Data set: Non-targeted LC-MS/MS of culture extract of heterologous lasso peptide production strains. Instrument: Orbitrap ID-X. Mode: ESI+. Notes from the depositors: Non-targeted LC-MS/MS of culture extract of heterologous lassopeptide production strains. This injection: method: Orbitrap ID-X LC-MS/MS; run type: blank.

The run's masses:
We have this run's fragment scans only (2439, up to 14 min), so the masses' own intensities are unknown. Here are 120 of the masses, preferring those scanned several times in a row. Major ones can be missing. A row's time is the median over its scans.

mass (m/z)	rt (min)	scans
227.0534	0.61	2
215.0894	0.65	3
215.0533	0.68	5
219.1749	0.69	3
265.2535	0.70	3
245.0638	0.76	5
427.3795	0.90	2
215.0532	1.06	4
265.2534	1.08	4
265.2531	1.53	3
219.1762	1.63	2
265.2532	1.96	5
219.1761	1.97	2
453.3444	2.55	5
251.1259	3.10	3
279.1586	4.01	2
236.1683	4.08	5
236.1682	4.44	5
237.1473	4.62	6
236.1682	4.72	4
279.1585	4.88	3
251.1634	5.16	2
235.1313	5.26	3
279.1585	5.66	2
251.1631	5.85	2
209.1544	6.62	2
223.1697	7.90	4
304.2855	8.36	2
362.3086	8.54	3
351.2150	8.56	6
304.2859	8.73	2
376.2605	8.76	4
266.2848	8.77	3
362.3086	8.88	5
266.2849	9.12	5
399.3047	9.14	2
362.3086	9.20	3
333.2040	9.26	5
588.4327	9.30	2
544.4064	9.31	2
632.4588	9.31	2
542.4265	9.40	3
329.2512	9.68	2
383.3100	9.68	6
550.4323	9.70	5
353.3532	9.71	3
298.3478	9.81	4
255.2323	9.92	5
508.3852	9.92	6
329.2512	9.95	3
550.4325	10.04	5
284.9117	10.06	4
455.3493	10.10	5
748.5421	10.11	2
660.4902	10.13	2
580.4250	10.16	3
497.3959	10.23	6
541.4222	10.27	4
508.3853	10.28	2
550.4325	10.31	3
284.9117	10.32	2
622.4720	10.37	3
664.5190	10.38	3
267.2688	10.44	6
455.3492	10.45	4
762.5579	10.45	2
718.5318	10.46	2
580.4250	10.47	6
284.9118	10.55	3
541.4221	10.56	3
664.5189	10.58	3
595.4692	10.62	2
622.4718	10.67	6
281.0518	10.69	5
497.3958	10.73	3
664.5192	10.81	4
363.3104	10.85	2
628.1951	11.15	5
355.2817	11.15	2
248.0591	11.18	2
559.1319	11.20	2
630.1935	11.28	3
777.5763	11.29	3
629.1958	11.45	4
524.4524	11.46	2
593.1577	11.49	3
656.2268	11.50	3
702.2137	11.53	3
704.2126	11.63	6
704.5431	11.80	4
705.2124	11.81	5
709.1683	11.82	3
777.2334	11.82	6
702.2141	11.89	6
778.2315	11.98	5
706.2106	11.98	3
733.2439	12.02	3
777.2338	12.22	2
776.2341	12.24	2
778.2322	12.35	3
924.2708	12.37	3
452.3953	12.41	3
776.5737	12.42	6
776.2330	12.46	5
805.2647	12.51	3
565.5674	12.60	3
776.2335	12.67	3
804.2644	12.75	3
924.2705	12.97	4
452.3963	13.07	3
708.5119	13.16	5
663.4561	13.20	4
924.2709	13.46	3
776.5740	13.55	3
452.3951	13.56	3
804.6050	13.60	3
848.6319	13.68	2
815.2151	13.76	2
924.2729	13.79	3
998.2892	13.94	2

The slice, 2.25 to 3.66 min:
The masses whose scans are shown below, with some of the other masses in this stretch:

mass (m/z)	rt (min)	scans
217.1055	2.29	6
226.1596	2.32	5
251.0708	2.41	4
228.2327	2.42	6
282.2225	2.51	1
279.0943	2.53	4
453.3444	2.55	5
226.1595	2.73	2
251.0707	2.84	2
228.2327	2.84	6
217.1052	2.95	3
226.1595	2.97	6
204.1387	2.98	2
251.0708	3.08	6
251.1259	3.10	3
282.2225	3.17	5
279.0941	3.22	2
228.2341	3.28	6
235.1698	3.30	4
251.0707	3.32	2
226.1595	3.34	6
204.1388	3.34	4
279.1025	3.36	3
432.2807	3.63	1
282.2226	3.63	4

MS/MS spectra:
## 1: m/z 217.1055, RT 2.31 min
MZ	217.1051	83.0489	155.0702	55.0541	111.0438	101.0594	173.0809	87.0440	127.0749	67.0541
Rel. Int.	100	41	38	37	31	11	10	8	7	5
Tentative composition C9H14N4NaO+. The call may need more than this one scan.

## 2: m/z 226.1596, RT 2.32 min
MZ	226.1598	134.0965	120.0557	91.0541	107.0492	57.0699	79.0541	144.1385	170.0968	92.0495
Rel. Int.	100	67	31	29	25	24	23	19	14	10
Ion formula C16H20N+; adduct and structure open. Confidence 1.00. Class: Benzene and substituted derivatives.
Peak assignments: 226.1598 C16H20N+ precursor; 170.0968 C12H12N+ (C4H8 lost); 134.0965 C9H12N+ (C7H8 lost); 92.0495 C6H6N+ (C10H14 lost); 91.0541 C7H7+ (C9H13N lost); 79.0541 C6H7+ (C10H13N lost); 57.0699 C4H9+ (C12H11N lost)

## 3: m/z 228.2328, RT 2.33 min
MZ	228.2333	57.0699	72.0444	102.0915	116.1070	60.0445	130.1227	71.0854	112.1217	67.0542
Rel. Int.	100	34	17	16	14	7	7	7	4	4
Likely formula C14H29NO ([M+H]+, ion C14H30NO+). Confidence 0.99. Class: Fatty Acyls.
Structure candidates for C14H29NO [M+H]+, most likely first: NN-Dimethyllauramide, CCCCCCCCCCCC(=O)N(C)C: 0.43; Tetradecanamide, CCCCCCCCCCCCCC(N)=O: 0.13; something else: 0.44
Peak assignments: 228.2333 C14H30NO+ precursor; 130.1227 C7H16NO+ (C7H14 lost); 116.1070 C6H14NO+ (C8H16 lost); 102.0915 C5H12NO+ (C9H18 lost); 72.0444 C3H6NO+ (C11H24 lost); 71.0854 C5H11+ (C9H19NO lost); 67.0542 C5H7+; 60.0445 C2H6NO+ (C12H24 lost); 57.0699 C4H9+ (C10H21NO lost)

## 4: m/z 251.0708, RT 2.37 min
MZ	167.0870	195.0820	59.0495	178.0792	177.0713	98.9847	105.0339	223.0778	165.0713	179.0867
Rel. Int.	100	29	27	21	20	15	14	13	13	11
Level 4: C11H13F3OS | [M+H]+.
Peak assignments: 179.0867 C11H12FO+; 167.0870 C10H12FO+ (CH2F2S lost); 165.0713 C10H10FO+; 105.0339 C7H5O+; 59.0495 C3H7O+ (C8H7F3S lost)

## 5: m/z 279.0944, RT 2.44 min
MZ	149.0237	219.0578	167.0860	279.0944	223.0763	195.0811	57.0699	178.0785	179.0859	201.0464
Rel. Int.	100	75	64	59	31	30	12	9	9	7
Ion formula C18H16OP+; adduct and structure open. This scan alone may not settle the call. Some main peaks are unassigned, so the spectrum may be mixed.

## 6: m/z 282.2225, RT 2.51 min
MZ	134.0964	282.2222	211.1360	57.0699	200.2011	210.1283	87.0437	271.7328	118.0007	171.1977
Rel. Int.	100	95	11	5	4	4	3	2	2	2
[M+H]+ of C20H27N; best candidate, uncertain: N-phenyl-4-(2,4,4-trimethylpentan-2-yl)aniline, CC(C)(C)CC(C)(C)c1ccc(Nc2ccccc2)cc1. Confidence 0.56. Class: Benzene and substituted derivatives.
Structure candidates for C20H27N [M+H]+, most likely first: N-phenyl-4-(2,4,4-trimethylpentan-2-yl)aniline, CC(C)(C)CC(C)(C)c1ccc(Nc2ccccc2)cc1: 0.56; DBDPA, CC(C)(C)c1ccc(Nc2ccc(C(C)(C)C)cc2)cc1: 0.10; 4-(2-methylheptan-2-yl)-N-phenylaniline, CCCCCC(C)(C)c1ccc(Nc2ccccc2)cc1: 0.06; something else: 0.28
Peak assignments: 282.2222 C20H28N+ precursor; 211.1360 C15H17N+•; 134.0964 C9H12N+ (C11H16 lost); 57.0699 C4H9+

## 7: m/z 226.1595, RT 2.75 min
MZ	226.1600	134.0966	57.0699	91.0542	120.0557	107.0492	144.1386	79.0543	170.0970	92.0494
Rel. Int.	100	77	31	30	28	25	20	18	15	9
Ion formula C16H20N+; adduct and structure open. Confidence 1.00. Class: Benzene and substituted derivatives.
Peak assignments: 226.1600 C16H20N+ precursor; 170.0970 C12H12N+ (C4H8 lost); 134.0966 C9H12N+ (C7H8 lost); 92.0494 C6H6N+ (C10H14 lost); 91.0542 C7H7+ (C9H13N lost); 79.0543 C6H7+ (C10H13N lost); 57.0699 C4H9+ (C12H11N lost)

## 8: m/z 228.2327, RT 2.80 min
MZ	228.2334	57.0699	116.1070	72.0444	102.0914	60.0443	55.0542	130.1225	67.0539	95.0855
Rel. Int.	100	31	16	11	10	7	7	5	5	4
Likely formula C14H29NO ([M+H]+, ion C14H30NO+). Confidence 0.99. Class: Fatty Acyls.
Structure candidates for C14H29NO [M+H]+, most likely first: NN-Dimethyllauramide, CCCCCCCCCCCC(=O)N(C)C: 0.43; Tetradecanamide, CCCCCCCCCCCCCC(N)=O: 0.13; something else: 0.44
Peak assignments: 228.2334 C14H30NO+ precursor; 130.1225 C7H16NO+ (C7H14 lost); 116.1070 C6H14NO+ (C8H16 lost); 102.0914 C5H12NO+ (C9H18 lost); 95.0855 C7H11+; 72.0444 C3H6NO+ (C11H24 lost); 67.0539 C5H7+; 60.0443 C2H6NO+ (C12H24 lost); 57.0699 C4H9+ (C10H21NO lost); 55.0542 C4H7+ (C10H23NO lost)

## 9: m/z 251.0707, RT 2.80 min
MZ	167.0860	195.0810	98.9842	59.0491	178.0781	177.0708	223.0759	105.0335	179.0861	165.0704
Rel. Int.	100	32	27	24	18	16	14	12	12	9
Ion formula C16H11O3+; adduct and structure open. Confidence 1.00.
Peak assignments: 223.0759 C15H11O2+ (CO lost); 195.0810 C14H11O+ (C2O2 lost); 179.0861 C14H11+ (C2O3 lost); 178.0781 C14H10+•; 177.0708 C14H9+ (C2H2O3 lost); 167.0860 C13H11+ (C3O3 lost); 165.0704 C13H9+ (C3H2O3 lost); 105.0335 C7H5O+ (C9H6O2 lost)

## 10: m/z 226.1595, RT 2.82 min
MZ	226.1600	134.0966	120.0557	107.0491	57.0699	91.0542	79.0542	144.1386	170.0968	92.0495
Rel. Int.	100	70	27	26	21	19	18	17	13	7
Ion formula C16H20N+; adduct and structure open. Confidence 1.00. Class: Benzene and substituted derivatives.
Peak assignments: 226.1600 C16H20N+ precursor; 170.0968 C12H12N+ (C4H8 lost); 134.0966 C9H12N+ (C7H8 lost); 92.0495 C6H6N+ (C10H14 lost); 91.0542 C7H7+ (C9H13N lost); 79.0542 C6H7+ (C10H13N lost); 57.0699 C4H9+ (C12H11N lost)

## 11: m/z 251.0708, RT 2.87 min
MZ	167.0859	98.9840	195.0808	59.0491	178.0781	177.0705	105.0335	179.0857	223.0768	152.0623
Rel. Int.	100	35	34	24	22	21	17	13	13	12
Likely formula C16H10O3 ([M+H]+, ion C16H11O3+). Confidence 0.93.
Structure candidates for C16H10O3 [M+H]+, most likely first: 2,3-Diphenylmaleic anhydride, O=C1OC(=O)C(c2ccccc2)=C1c1ccccc1: 0.20; something else: 0.80
Peak assignments: 195.0808 C14H11O+ (C2O2 lost); 179.0857 C14H11+ (C2O3 lost); 178.0781 C14H10+•; 177.0705 C14H9+ (C2H2O3 lost); 167.0859 C13H11+ (C3O3 lost); 152.0623 C12H8+•; 105.0335 C7H5O+ (C9H6O2 lost)

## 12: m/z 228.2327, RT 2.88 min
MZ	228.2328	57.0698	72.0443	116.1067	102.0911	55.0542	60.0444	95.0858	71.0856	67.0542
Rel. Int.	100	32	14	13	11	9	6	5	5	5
Likely formula C14H29NO ([M+H]+, ion C14H30NO+). Confidence 0.99. Class: Fatty Acyls.
Structure candidates for C14H29NO [M+H]+, most likely first: NN-Dimethyllauramide, CCCCCCCCCCCC(=O)N(C)C: 0.43; Tetradecanamide, CCCCCCCCCCCCCC(N)=O: 0.13; something else: 0.44
Peak assignments: 228.2328 C14H30NO+ precursor; 116.1067 C6H14NO+ (C8H16 lost); 102.0911 C5H12NO+ (C9H18 lost); 95.0858 C7H11+; 72.0443 C3H6NO+ (C11H24 lost); 71.0856 C5H11+ (C9H19NO lost); 67.0542 C5H7+; 60.0444 C2H6NO+ (C12H24 lost); 57.0698 C4H9+ (C10H21NO lost); 55.0542 C4H7+ (C10H23NO lost)

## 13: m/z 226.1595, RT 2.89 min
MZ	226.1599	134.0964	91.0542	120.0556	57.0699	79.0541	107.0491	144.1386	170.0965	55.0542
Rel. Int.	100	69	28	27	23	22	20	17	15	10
Ion formula C16H20N+; adduct and structure open. Confidence 1.00. Class: Benzene and substituted derivatives.
Peak assignments: 226.1599 C16H20N+ precursor; 170.0965 C12H12N+ (C4H8 lost); 134.0964 C9H12N+ (C7H8 lost); 91.0542 C7H7+ (C9H13N lost); 79.0541 C6H7+ (C10H13N lost); 57.0699 C4H9+ (C12H11N lost); 55.0542 C4H7+ (C12H13N lost)

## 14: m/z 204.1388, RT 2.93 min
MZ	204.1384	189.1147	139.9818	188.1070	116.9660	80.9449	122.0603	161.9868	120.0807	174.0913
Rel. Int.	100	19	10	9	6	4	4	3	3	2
Ion formula C13H18NO+; adduct and structure open. Confidence 0.98.
Peak assignments: 204.1384 C13H18NO+ precursor; 189.1147 C12H15NO+•; 188.1070 C12H14NO+ (CH4 lost); 174.0913 C11H12NO+ (C2H6 lost); 122.0603 C7H8NO+ (C6H10 lost); 120.0807 C8H10N+ (C5H8O lost)

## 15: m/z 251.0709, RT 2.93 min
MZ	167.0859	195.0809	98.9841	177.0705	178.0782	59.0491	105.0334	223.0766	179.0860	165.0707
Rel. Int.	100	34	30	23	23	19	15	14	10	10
Likely formula C16H10O3 ([M+H]+, ion C16H11O3+). Confidence 0.93.
Structure candidates for C16H10O3 [M+H]+, most likely first: 2,3-Diphenylmaleic anhydride, O=C1OC(=O)C(c2ccccc2)=C1c1ccccc1: 0.20; something else: 0.80
Peak assignments: 223.0766 C15H11O2+ (CO lost); 195.0809 C14H11O+ (C2O2 lost); 179.0860 C14H11+ (C2O3 lost); 178.0782 C14H10+•; 177.0705 C14H9+ (C2H2O3 lost); 167.0859 C13H11+ (C3O3 lost); 165.0707 C13H9+ (C3H2O3 lost); 105.0334 C7H5O+ (C9H6O2 lost)

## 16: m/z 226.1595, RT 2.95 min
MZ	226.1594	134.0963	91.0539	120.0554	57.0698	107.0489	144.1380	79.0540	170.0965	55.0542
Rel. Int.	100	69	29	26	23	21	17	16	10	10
Ion formula C16H20N+; adduct and structure open. Confidence 1.00. Class: Benzene and substituted derivatives.
Peak assignments: 226.1594 C16H20N+ precursor; 170.0965 C12H12N+ (C4H8 lost); 134.0963 C9H12N+ (C7H8 lost); 91.0539 C7H7+ (C9H13N lost); 79.0540 C6H7+ (C10H13N lost); 57.0698 C4H9+ (C12H11N lost); 55.0542 C4H7+ (C12H13N lost)

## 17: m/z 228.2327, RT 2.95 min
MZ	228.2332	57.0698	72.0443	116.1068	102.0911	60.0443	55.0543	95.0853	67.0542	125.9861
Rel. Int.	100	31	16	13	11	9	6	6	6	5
Likely formula C14H29NO ([M+H]+, ion C14H30NO+). Confidence 0.97. Class: Fatty Acyls.
Structure candidates for C14H29NO [M+H]+, most likely first: NN-Dimethyllauramide, CCCCCCCCCCCC(=O)N(C)C: 0.43; Tetradecanamide, CCCCCCCCCCCCCC(N)=O: 0.13; something else: 0.44
Peak assignments: 228.2332 C14H30NO+ precursor; 116.1068 C6H14NO+ (C8H16 lost); 102.0911 C5H12NO+ (C9H18 lost); 95.0853 C7H11+; 72.0443 C3H6NO+ (C11H24 lost); 67.0542 C5H7+; 60.0443 C2H6NO+ (C12H24 lost); 57.0698 C4H9+ (C10H21NO lost); 55.0543 C4H7+ (C10H23NO lost)

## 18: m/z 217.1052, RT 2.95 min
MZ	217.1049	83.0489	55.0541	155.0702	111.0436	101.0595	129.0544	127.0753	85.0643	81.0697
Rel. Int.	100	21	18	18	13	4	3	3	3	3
Formula only (level 4): C9H14N4O, [M+Na]+.
Peak assignments: 217.1049 C9H14N4NaO+ precursor; 129.0544 C7H8NNa+•; 111.0436 C4H5N3O+•; 85.0643 C5H9O+ (C4H5N4Na lost); 83.0489 C5H7O+ (C4H7N4Na lost); 81.0697 C6H9+ (C3H5N4NaO lost); 55.0541 C4H7+ (C5H7N4NaO lost)

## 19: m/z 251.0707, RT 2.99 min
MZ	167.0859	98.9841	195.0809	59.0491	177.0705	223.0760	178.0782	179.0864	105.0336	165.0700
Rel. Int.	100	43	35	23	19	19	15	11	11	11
Likely formula C16H10O3 ([M+H]+, ion C16H11O3+). Confidence 0.93.
Structure candidates for C16H10O3 [M+H]+, most likely first: 2,3-Diphenylmaleic anhydride, O=C1OC(=O)C(c2ccccc2)=C1c1ccccc1: 0.20; something else: 0.80
Peak assignments: 223.0760 C15H11O2+ (CO lost); 195.0809 C14H11O+ (C2O2 lost); 179.0864 C14H11+ (C2O3 lost); 178.0782 C14H10+•; 177.0705 C14H9+ (C2H2O3 lost); 167.0859 C13H11+ (C3O3 lost); 165.0700 C13H9+ (C3H2O3 lost); 105.0336 C7H5O+ (C9H6O2 lost)

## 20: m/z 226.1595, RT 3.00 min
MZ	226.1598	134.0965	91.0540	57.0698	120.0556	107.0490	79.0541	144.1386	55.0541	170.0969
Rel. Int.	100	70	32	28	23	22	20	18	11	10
Ion formula C16H20N+; adduct and structure open. Confidence 1.00. Class: Benzene and substituted derivatives.
Peak assignments: 226.1598 C16H20N+ precursor; 170.0969 C12H12N+ (C4H8 lost); 134.0965 C9H12N+ (C7H8 lost); 91.0540 C7H7+ (C9H13N lost); 79.0541 C6H7+ (C10H13N lost); 57.0698 C4H9+ (C12H11N lost); 55.0541 C4H7+ (C12H13N lost)

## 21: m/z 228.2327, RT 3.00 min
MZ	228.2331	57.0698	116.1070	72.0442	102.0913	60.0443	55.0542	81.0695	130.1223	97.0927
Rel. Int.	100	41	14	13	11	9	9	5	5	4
Likely formula C14H29NO ([M+H]+, ion C14H30NO+). Confidence 0.98. Class: Fatty Acyls.
Structure candidates for C14H29NO [M+H]+, most likely first: NN-Dimethyllauramide, CCCCCCCCCCCC(=O)N(C)C: 0.43; Tetradecanamide, CCCCCCCCCCCCCC(N)=O: 0.13; something else: 0.44
Peak assignments: 228.2331 C14H30NO+ precursor; 130.1223 C7H16NO+ (C7H14 lost); 116.1070 C6H14NO+ (C8H16 lost); 102.0913 C5H12NO+ (C9H18 lost); 81.0695 C6H9+; 72.0442 C3H6NO+ (C11H24 lost); 60.0443 C2H6NO+ (C12H24 lost); 57.0698 C4H9+ (C10H21NO lost); 55.0542 C4H7+ (C10H23NO lost)

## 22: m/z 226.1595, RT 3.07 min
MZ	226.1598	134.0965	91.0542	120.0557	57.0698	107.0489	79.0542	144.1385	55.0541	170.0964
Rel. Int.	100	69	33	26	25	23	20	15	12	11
Ion formula C16H20N+; adduct and structure open. Confidence 1.00. Class: Benzene and substituted derivatives.
Peak assignments: 226.1598 C16H20N+ precursor; 170.0964 C12H12N+ (C4H8 lost); 134.0965 C9H12N+ (C7H8 lost); 91.0542 C7H7+ (C9H13N lost); 79.0542 C6H7+ (C10H13N lost); 57.0698 C4H9+ (C12H11N lost); 55.0541 C4H7+ (C12H13N lost)

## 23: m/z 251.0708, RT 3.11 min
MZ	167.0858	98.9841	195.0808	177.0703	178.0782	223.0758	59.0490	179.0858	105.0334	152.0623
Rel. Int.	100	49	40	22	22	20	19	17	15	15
Likely formula C16H10O3 ([M+H]+, ion C16H11O3+). Confidence 0.93.
Structure candidates for C16H10O3 [M+H]+, most likely first: 2,3-Diphenylmaleic anhydride, O=C1OC(=O)C(c2ccccc2)=C1c1ccccc1: 0.20; something else: 0.80
Peak assignments: 223.0758 C15H11O2+ (CO lost); 195.0808 C14H11O+ (C2O2 lost); 179.0858 C14H11+ (C2O3 lost); 178.0782 C14H10+•; 177.0703 C14H9+ (C2H2O3 lost); 167.0858 C13H11+ (C3O3 lost); 152.0623 C12H8+•; 105.0334 C7H5O+ (C9H6O2 lost)

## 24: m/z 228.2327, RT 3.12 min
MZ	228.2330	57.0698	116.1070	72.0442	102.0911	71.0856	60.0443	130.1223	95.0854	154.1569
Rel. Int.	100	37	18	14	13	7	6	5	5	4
Likely formula C14H29NO ([M+H]+, ion C14H30NO+). Confidence 0.98. Class: Fatty Acyls.
Structure candidates for C14H29NO [M+H]+, most likely first: NN-Dimethyllauramide, CCCCCCCCCCCC(=O)N(C)C: 0.43; Tetradecanamide, CCCCCCCCCCCCCC(N)=O: 0.13; something else: 0.44
Peak assignments: 228.2330 C14H30NO+ precursor; 130.1223 C7H16NO+ (C7H14 lost); 116.1070 C6H14NO+ (C8H16 lost); 102.0911 C5H12NO+ (C9H18 lost); 95.0854 C7H11+; 72.0442 C3H6NO+ (C11H24 lost); 71.0856 C5H11+ (C9H19NO lost); 60.0443 C2H6NO+ (C12H24 lost); 57.0698 C4H9+ (C10H21NO lost)

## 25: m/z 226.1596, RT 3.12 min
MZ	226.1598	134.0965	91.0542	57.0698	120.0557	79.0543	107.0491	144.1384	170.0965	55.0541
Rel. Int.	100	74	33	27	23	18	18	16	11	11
Ion formula C16H20N+; adduct and structure open. Confidence 1.00. Class: Benzene and substituted derivatives.
Peak assignments: 226.1598 C16H20N+ precursor; 170.0965 C12H12N+ (C4H8 lost); 134.0965 C9H12N+ (C7H8 lost); 91.0542 C7H7+ (C9H13N lost); 79.0543 C6H7+ (C10H13N lost); 57.0698 C4H9+ (C12H11N lost); 55.0541 C4H7+ (C12H13N lost)

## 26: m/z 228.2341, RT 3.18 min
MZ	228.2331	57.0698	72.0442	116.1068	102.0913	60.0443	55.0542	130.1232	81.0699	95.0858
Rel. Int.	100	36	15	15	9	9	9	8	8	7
Likely formula C14H29NO ([M+H]+, ion C14H30NO+). Confidence 0.98. Class: Fatty Acyls.
Structure candidates for C14H29NO [M+H]+, most likely first: NN-Dimethyllauramide, CCCCCCCCCCCC(=O)N(C)C: 0.43; Tetradecanamide, CCCCCCCCCCCCCC(N)=O: 0.13; something else: 0.44
Peak assignments: 228.2331 C14H30NO+ precursor; 130.1232 C7H16NO+ (C7H14 lost); 116.1068 C6H14NO+ (C8H16 lost); 102.0913 C5H12NO+ (C9H18 lost); 95.0858 C7H11+; 81.0699 C6H9+; 72.0442 C3H6NO+ (C11H24 lost); 60.0443 C2H6NO+ (C12H24 lost); 57.0698 C4H9+ (C10H21NO lost); 55.0542 C4H7+ (C10H23NO lost)

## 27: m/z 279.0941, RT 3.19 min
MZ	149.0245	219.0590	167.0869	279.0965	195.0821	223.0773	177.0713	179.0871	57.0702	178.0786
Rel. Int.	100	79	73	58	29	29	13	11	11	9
By mass alone: 57.0702 C4H9+. No confident formula. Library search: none.

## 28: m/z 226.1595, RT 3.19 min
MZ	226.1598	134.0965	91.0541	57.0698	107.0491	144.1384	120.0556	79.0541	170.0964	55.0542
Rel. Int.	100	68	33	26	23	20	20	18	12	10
Ion formula C16H20N+; adduct and structure open. Confidence 1.00. Class: Benzene and substituted derivatives.
Peak assignments: 226.1598 C16H20N+ precursor; 170.0964 C12H12N+ (C4H8 lost); 134.0965 C9H12N+ (C7H8 lost); 91.0541 C7H7+ (C9H13N lost); 79.0541 C6H7+ (C10H13N lost); 57.0698 C4H9+ (C12H11N lost); 55.0542 C4H7+ (C12H13N lost)

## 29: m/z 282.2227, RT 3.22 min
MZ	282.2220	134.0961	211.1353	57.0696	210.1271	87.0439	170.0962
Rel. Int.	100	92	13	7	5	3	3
[M+H]+ of C20H27N; best candidate, uncertain: N-phenyl-4-(2,4,4-trimethylpentan-2-yl)aniline, CC(C)(C)CC(C)(C)c1ccc(Nc2ccccc2)cc1. Confidence 0.56. Class: Benzene and substituted derivatives.
Structure candidates for C20H27N [M+H]+, most likely first: N-phenyl-4-(2,4,4-trimethylpentan-2-yl)aniline, CC(C)(C)CC(C)(C)c1ccc(Nc2ccccc2)cc1: 0.56; DBDPA, CC(C)(C)c1ccc(Nc2ccc(C(C)(C)C)cc2)cc1: 0.10; 4-(2-methylheptan-2-yl)-N-phenylaniline, CCCCCC(C)(C)c1ccc(Nc2ccccc2)cc1: 0.06; something else: 0.28
Peak assignments: 282.2220 C20H28N+ precursor; 211.1353 C15H17N+•; 210.1271 C15H16N+ (C5H12 lost); 134.0961 C9H12N+ (C11H16 lost); 57.0696 C4H9+

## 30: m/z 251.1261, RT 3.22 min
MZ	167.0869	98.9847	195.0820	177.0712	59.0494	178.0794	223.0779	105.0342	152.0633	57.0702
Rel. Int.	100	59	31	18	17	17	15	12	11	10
Tentative composition C12H20NaO4+. This ion alone may not settle the call. Some main peaks are unassigned, so the spectrum may be mixed.

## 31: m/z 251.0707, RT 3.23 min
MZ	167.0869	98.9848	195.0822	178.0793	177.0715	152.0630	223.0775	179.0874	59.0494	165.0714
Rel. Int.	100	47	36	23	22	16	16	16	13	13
By mass alone: 59.0494 C3H7O+. No confident formula. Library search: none.

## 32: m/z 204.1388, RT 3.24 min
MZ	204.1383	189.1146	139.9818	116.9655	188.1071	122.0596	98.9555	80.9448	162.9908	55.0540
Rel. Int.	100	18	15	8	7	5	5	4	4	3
Ion formula C13H18NO+; adduct and structure open.

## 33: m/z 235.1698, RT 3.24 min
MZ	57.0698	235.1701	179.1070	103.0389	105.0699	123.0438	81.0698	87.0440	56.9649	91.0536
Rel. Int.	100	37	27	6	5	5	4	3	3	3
Tentatively 3,5-Ditert-butyl-4-hydroxybenzaldehyde, CC(C)(C)c1cc(C=O)cc(C(C)(C)C)c1O or a related isomer (C15H22O2, [M+H]+). Confidence 0.66.
Structure candidates for C15H22O2 [M+H]+, most likely first: 3,5-Ditert-butyl-4-hydroxybenzaldehyde, CC(C)(C)c1cc(C=O)cc(C(C)(C)C)c1O: 0.40; 3,5-Di-tert-butylsalicylaldehyde, CC(C)(C)c1cc(C=O)c(O)c(C(C)(C)C)c1: 0.06; something else: 0.54
Peak assignments: 235.1701 C15H23O2+ precursor; 179.1070 C11H15O2+ (C4H8 lost); 123.0438 C7H7O2+ (C8H16 lost); 105.0699 C8H9+ (C7H14O2 lost); 57.0698 C4H9+ (C11H14O2 lost)

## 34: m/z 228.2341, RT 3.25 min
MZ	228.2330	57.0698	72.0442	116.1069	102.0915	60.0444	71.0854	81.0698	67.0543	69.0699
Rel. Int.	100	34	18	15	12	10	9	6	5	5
Likely formula C14H29NO ([M+H]+, ion C14H30NO+). Confidence 0.99. Class: Fatty Acyls.
Structure candidates for C14H29NO [M+H]+, most likely first: NN-Dimethyllauramide, CCCCCCCCCCCC(=O)N(C)C: 0.43; Tetradecanamide, CCCCCCCCCCCCCC(N)=O: 0.13; something else: 0.44
Peak assignments: 228.2330 C14H30NO+ precursor; 116.1069 C6H14NO+ (C8H16 lost); 102.0915 C5H12NO+ (C9H18 lost); 81.0698 C6H9+; 72.0442 C3H6NO+ (C11H24 lost); 71.0854 C5H11+ (C9H19NO lost); 69.0699 C5H9+ (C9H21NO lost); 67.0543 C5H7+; 60.0444 C2H6NO+ (C12H24 lost); 57.0698 C4H9+ (C10H21NO lost)

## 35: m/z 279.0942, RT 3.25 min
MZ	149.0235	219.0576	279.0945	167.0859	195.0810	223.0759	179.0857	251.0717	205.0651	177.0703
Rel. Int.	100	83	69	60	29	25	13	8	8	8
Tentative composition C18H16OP+. This scan alone may not settle the call. Some main peaks are unassigned, so the spectrum may be mixed.

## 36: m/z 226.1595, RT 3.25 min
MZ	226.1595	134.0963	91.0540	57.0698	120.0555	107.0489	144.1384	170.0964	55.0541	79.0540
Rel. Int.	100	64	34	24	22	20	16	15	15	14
Ion formula C16H20N+; adduct and structure open. Confidence 1.00. Class: Benzene and substituted derivatives.
Peak assignments: 226.1595 C16H20N+ precursor; 170.0964 C12H12N+ (C4H8 lost); 134.0963 C9H12N+ (C7H8 lost); 91.0540 C7H7+ (C9H13N lost); 79.0540 C6H7+ (C10H13N lost); 57.0698 C4H9+ (C12H11N lost); 55.0541 C4H7+ (C12H13N lost)

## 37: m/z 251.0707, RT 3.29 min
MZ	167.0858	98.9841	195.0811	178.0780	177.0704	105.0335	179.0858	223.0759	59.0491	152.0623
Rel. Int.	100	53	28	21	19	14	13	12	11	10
Likely formula C16H10O3 ([M+H]+, ion C16H11O3+). Confidence 0.93.
Structure candidates for C16H10O3 [M+H]+, most likely first: 2,3-Diphenylmaleic anhydride, O=C1OC(=O)C(c2ccccc2)=C1c1ccccc1: 0.20; something else: 0.80
Peak assignments: 223.0759 C15H11O2+ (CO lost); 195.0811 C14H11O+ (C2O2 lost); 179.0858 C14H11+ (C2O3 lost); 178.0780 C14H10+•; 177.0704 C14H9+ (C2H2O3 lost); 167.0858 C13H11+ (C3O3 lost); 152.0623 C12H8+•; 105.0335 C7H5O+ (C9H6O2 lost)

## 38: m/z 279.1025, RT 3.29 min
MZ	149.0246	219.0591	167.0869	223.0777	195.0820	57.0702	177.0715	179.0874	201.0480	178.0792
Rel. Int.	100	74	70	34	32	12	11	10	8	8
By mass alone: 57.0702 C4H9+. No confident formula. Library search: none.

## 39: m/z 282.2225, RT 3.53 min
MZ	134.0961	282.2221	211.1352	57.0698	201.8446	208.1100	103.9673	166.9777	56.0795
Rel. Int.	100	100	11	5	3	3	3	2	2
[M+H]+ of C20H27N; best candidate, uncertain: N-phenyl-4-(2,4,4-trimethylpentan-2-yl)aniline, CC(C)(C)CC(C)(C)c1ccc(Nc2ccccc2)cc1. Confidence 0.55. Class: Benzene and substituted derivatives.
Structure candidates for C20H27N [M+H]+, most likely first: N-phenyl-4-(2,4,4-trimethylpentan-2-yl)aniline, CC(C)(C)CC(C)(C)c1ccc(Nc2ccccc2)cc1: 0.55; DBDPA, CC(C)(C)c1ccc(Nc2ccc(C(C)(C)C)cc2)cc1: 0.10; 4-(2-methylheptan-2-yl)-N-phenylaniline, CCCCCC(C)(C)c1ccc(Nc2ccccc2)cc1: 0.06; something else: 0.29
Peak assignments: 282.2221 C20H28N+ precursor; 211.1352 C15H17N+•; 134.0961 C9H12N+ (C11H16 lost); 57.0698 C4H9+

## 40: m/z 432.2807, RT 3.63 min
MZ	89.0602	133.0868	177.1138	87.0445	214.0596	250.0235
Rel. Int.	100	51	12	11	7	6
Likely Nonaethylene glycol, OCCOCCOCCOCCOCCOCCOCCOCCOCCO (C18H38O10, [M+NH4]+). Confidence 0.86. Class: Organooxygen compounds.
Structure candidates for C18H38O10 [M+NH4]+, most likely first: Nonaethylene glycol, OCCOCCOCCOCCOCCOCCOCCOCCOCCO: 0.86; something else: 0.14
Peak assignments: 177.1138 C11H15NO+•; 89.0602 C4H9O2+ (*CCOCCO); 87.0445 C4H7O2+

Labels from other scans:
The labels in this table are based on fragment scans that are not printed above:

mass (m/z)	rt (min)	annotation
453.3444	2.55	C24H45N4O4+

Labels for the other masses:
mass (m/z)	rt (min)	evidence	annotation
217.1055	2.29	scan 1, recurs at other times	tentatively C9H14N4NaO+ (perhaps background, or a peak's tail)
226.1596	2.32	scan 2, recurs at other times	C16H20N+ (perhaps background, or a peak's tail)
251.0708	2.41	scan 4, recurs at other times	probably C11H13F3OS [M+H]+ (perhaps background, or a peak's tail)
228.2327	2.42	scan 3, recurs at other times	probably C14H29NO [M+H]+ (perhaps background, or a peak's tail)
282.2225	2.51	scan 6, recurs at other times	tentatively N-phenyl-4-(2,4,4-trimethylpentan-2-yl)aniline, C20H27N [M+H]+, usually a lab contaminant (perhaps background, or a peak's tail)
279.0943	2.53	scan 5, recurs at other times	probably C18H16OP+ (the spectrum may be mixed) (perhaps background, or a peak's tail)
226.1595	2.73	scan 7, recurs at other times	C16H20N+ (perhaps background, or a peak's tail)
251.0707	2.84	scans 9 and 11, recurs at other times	probably C16H10O3 [M+H]+ (perhaps background, or a peak's tail)
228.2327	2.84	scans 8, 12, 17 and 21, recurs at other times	probably C14H29NO [M+H]+ (perhaps background, or a peak's tail)
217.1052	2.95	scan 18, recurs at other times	probably C9H14N4O [M+Na]+ (perhaps background, or a peak's tail)
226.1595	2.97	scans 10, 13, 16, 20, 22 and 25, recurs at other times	C16H20N+ (perhaps background, or a peak's tail)
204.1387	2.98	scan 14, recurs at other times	C13H18NO+ (perhaps background, or a peak's tail)
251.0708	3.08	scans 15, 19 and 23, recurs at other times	probably C16H10O3 [M+H]+ (perhaps background, or a peak's tail)
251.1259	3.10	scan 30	tentatively C12H20NaO4+ (the spectrum may be mixed)
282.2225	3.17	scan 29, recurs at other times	tentatively N-phenyl-4-(2,4,4-trimethylpentan-2-yl)aniline, C20H27N [M+H]+, usually a lab contaminant (perhaps background, or a peak's tail)
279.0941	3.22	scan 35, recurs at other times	tentatively C18H16OP+ (the spectrum may be mixed) (perhaps background, or a peak's tail)
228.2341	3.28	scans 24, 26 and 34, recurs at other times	probably C14H29NO [M+H]+ (perhaps background, or a peak's tail)
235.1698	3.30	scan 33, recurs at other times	tentatively 3,5-Ditert-butyl-4-hydroxybenzaldehyde or an isomer, C15H22O2 [M+H]+, usually a lab contaminant (perhaps background, or a peak's tail)
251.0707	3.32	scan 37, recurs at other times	probably C16H10O3 [M+H]+ (perhaps background, or a peak's tail)
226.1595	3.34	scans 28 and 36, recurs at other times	C16H20N+ (perhaps background, or a peak's tail)
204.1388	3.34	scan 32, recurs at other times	probably C13H18NO+ (perhaps background, or a peak's tail)
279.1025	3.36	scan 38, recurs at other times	unknown (perhaps background, or a peak's tail)
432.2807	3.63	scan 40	likely Nonaethylene glycol, C18H38O10 [M+NH4]+, usually a lab contaminant
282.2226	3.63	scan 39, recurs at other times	tentatively N-phenyl-4-(2,4,4-trimethylpentan-2-yl)aniline, C20H27N [M+H]+, usually a lab contaminant (perhaps background, or a peak's tail)